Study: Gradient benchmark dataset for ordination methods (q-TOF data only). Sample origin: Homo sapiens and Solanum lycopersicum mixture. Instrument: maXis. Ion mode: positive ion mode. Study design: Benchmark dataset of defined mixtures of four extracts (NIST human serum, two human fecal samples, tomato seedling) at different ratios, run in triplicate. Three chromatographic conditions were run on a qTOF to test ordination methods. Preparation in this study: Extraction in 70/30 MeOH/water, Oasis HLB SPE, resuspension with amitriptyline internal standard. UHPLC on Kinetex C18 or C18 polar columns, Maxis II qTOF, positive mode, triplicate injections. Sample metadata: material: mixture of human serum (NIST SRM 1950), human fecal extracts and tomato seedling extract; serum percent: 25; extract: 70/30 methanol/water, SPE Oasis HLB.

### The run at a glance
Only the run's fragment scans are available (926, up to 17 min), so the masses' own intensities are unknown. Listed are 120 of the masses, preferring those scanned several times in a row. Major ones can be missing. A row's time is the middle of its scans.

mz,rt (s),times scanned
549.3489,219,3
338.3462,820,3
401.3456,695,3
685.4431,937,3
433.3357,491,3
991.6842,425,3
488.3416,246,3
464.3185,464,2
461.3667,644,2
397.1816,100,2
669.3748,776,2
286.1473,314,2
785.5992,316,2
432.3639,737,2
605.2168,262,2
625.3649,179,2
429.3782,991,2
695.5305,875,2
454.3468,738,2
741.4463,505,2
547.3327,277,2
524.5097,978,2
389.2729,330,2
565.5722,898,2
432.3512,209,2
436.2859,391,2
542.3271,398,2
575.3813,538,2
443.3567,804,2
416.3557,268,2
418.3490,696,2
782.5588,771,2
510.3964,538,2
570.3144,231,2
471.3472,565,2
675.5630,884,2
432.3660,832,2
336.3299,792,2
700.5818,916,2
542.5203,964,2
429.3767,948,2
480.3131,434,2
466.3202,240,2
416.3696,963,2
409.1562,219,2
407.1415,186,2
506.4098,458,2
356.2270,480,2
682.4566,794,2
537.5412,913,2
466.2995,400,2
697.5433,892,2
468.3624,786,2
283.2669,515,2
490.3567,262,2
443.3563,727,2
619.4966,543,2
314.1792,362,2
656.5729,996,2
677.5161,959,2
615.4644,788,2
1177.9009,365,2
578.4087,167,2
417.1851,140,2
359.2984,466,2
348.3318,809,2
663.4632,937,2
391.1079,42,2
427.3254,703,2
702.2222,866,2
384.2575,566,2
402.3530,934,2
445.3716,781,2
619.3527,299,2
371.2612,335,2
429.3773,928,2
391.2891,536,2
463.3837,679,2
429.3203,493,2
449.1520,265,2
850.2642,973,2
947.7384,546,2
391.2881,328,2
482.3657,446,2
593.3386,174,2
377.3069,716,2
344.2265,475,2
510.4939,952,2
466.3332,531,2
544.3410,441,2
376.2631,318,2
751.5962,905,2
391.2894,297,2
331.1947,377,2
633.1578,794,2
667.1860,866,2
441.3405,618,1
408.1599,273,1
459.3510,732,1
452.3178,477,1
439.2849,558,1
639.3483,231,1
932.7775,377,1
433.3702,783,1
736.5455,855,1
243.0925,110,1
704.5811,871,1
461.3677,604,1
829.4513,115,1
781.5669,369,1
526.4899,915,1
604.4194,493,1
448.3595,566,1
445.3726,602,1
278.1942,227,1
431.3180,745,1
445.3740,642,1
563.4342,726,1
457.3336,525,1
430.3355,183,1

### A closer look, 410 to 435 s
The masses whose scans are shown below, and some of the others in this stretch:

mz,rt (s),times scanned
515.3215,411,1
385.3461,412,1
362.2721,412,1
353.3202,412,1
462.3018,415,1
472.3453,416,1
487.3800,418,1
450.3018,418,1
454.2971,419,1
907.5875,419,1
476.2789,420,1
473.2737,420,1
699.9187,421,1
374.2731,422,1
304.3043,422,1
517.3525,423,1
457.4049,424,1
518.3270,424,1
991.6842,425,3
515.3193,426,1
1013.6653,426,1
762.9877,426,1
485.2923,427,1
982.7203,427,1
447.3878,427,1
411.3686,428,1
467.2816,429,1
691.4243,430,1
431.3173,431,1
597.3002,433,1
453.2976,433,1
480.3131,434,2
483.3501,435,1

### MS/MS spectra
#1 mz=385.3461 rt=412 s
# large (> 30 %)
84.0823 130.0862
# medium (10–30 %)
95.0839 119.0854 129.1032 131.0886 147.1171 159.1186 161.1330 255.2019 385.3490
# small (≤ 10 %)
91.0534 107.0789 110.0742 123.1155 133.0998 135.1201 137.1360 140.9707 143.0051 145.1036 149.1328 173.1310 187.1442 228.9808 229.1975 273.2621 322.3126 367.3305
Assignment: Ion formula probably C22H45N2O3+. This scan alone may not settle the call.

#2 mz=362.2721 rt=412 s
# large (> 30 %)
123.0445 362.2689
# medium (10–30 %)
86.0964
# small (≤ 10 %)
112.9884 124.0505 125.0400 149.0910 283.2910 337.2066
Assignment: Ion formula probably C22H36NO3+.
Assigned peaks: 362.2689 = C22H36NO3+ (precursor) | 123.0445 = C7H7O2+ | 86.0964 = C5H12N+
Possible structures for C22H35NO3 [M+H]+ (probability): CCOc1cc(CN2CCCC3(CCCC3OC)C2)ccc1OC(C)C: 0.13 | none of these: 0.87

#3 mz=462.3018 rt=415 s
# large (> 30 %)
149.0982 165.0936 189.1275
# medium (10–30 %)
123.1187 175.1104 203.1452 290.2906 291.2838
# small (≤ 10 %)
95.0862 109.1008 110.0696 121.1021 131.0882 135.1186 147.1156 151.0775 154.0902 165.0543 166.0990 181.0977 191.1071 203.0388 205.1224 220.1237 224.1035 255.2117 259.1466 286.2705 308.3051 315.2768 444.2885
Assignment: Low-mass fragments fit 121.1021 C9H13+, 95.0862 C7H11+.

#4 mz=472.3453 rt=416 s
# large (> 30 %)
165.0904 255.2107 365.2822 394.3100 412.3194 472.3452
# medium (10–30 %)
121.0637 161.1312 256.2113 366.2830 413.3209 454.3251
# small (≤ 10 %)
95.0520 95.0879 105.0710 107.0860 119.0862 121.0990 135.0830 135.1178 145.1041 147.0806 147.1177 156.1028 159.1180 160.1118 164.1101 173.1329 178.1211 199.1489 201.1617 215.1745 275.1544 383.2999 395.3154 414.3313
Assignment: Ion formula probably C29H46NO4+. This scan alone may not settle the call.

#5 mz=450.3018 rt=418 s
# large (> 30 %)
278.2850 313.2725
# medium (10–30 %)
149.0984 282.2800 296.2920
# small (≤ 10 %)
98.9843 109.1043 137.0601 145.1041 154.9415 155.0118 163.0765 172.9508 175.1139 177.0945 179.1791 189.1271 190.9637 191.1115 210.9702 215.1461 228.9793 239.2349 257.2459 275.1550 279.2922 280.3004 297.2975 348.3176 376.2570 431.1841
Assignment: Ion formula probably C22H45NO6P+. This scan alone may not settle the call.

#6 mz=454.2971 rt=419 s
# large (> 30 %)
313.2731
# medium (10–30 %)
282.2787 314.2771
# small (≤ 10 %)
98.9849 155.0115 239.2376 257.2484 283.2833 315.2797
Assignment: Fragments are those of a lysophosphatidylethanolamine. Mass fits LPE 16:0, C21H44NO7P, as [M+H]+.

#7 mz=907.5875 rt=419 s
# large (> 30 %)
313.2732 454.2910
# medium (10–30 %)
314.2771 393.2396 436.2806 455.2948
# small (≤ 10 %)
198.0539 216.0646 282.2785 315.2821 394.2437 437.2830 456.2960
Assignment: Elutes with scan 6, and together they fit one molecule, C21H44NO7P, as [M+H]+ there and [2M+H]+ here. That would make the ion C42H89N2O14P2+.

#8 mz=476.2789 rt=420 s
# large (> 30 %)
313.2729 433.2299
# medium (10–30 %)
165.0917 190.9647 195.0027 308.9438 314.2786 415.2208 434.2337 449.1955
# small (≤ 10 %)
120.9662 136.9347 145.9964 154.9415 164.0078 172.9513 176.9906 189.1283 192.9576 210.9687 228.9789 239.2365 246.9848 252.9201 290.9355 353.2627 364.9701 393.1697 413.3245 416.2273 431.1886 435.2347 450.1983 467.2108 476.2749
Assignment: Appears at about the same time as scan 6, and the two masses fit one molecule, C21H44NO7P, as [M+H]+ there and [M+Na]+ here. A weak lead: LPE 16:0, C21H44NO7P, [M+Na]+.

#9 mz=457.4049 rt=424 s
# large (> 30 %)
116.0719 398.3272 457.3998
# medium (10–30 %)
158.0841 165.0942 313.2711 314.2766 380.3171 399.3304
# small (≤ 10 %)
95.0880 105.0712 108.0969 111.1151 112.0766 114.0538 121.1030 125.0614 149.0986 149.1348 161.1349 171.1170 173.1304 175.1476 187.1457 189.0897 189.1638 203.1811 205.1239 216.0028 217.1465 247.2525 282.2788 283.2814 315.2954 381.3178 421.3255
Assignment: Low-mass fragments fit 171.1170 C13H15+, 112.0766 C6H10NO+.

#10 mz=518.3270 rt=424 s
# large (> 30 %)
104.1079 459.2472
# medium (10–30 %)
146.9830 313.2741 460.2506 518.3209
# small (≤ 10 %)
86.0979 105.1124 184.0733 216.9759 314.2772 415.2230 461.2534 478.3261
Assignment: The ion is C24H50NNaO7P+. This scan alone may not settle the call.

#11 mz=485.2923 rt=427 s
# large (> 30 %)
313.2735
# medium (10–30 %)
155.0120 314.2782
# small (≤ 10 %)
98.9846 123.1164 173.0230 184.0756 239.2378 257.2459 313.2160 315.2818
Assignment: The ion is C22H46O9P+. Another ion of the same compound would help confirm this.

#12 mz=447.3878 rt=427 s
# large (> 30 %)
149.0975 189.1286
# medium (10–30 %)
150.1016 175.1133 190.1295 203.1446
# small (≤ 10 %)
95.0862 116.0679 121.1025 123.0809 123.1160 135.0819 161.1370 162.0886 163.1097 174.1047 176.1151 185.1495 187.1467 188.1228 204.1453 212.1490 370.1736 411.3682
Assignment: Ion formula probably C29H51O3+. Another ion of the same compound would help confirm this.
Assigned peaks: 203.1446 = C14H19O+ | 189.1286 = C13H17O+ | 175.1133 = C12H15O+ | 149.0975 = C10H13O+ | 121.1025 = C9H13+

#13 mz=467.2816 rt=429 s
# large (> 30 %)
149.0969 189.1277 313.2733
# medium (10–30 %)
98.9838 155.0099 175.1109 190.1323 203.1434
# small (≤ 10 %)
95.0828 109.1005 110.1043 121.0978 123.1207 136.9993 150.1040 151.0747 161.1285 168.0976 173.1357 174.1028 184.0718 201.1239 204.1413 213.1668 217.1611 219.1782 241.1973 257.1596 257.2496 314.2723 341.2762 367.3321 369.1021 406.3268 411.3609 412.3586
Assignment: Low-mass fragments fit 174.1028 C10H12N3+, 149.0969 C10H13O+.

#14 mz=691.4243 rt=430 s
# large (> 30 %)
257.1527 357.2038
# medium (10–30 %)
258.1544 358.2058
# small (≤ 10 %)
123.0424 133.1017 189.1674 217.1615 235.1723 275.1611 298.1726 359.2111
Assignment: Ion formula probably C40H60NaO8+. Class: Prenol lipids.
Assigned peaks: 357.2038 = C20H30NaO4+ | 257.1527 = C15H22NaO2+ | 123.0424 = C5H8NaO2+

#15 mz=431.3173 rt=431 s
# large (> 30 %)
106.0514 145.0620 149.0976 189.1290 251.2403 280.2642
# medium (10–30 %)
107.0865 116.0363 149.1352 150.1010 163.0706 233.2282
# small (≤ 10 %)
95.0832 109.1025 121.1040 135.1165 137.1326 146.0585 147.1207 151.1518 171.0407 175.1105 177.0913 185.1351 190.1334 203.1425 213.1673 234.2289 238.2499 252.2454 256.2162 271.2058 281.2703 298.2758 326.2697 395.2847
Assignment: Ion formula probably C22H43N2O6+. This scan alone may not settle the call.
Assigned peaks: 326.2697 = C19H36NO3+ (C3H7NO3 lost) | 298.2758 = C18H36NO2+ (C4H7NO4 lost) | 280.2642 = C18H34NO+ (C4H9NO5 lost) | 271.2058 = C19H27O+ | 233.2282 = C17H29+ (C5H14N2O6 lost) | 189.1290 = C13H17O+ | 177.0913 = C11H13O2+ | 171.0407 = C6H7N2O4+ | 149.0976 = C10H13O+ | 145.0620 = C5H9N2O3+ | 137.1326 = C10H17+ | 135.1165 = C10H15+ | 109.1025 = C8H13+ | 107.0865 = C8H11+
Possible structures for C22H42N2O6 [M+H]+ (probability): N-3-hydroxy-13-methyl-hexadecanoyl glycyl-serine, CC(C)CCCCCCCCCCCC(O)CC(=O)NCC(=O)NC(CO)C(=O)O: 0.19 | CCCCCCCCCCCCCCC(O)CC(=O)NCC(=O)NC(CO)C(=O)O (in silico): 0.03 | none of these: 0.78

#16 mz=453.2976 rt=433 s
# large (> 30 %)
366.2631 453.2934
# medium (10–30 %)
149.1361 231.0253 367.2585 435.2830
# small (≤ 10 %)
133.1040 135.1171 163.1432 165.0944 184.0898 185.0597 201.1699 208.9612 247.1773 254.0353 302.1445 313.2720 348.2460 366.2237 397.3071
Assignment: The ion is C22H42N2NaO6+. Another ion of the same compound would help confirm this.

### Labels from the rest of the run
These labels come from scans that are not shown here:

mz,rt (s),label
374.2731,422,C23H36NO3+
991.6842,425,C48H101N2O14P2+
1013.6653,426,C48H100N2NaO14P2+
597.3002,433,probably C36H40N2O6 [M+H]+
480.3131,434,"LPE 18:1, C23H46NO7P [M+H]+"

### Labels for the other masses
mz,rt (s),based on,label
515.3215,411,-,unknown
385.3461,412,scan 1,tentatively C22H45N2O3+
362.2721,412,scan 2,tentatively C22H36NO3+
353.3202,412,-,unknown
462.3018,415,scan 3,unknown
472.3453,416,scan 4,tentatively C29H46NO4+
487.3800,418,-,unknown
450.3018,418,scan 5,tentatively C22H45NO6P+
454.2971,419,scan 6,"LPE 16:0, C21H44NO7P [M+H]+"
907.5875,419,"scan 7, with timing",probably [2M+H]+ of the molecule that gives 454.2971 (LPE 16:0)
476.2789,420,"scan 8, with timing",probably [M+Na]+ of the molecule that gives 454.2971 (LPE 16:0)
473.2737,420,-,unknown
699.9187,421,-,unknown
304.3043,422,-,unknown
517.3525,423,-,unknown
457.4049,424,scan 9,unknown
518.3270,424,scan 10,probably C24H50NNaO7P+
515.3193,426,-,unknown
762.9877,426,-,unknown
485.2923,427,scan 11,probably C22H46O9P+
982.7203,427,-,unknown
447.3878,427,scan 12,tentatively C29H51O3+
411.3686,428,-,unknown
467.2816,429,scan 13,unknown
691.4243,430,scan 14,tentatively C40H60NaO8+
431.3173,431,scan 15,tentatively C22H43N2O6+
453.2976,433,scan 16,probably C22H42N2NaO6+
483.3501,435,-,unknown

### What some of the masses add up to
- At 419 s, 3 masses probably come from one molecule, LPE 16:0 (C21H44NO7P): 454.2971 [M+H]+, 476.2789 [M+Na]+ and 907.5875 [2M+H]+.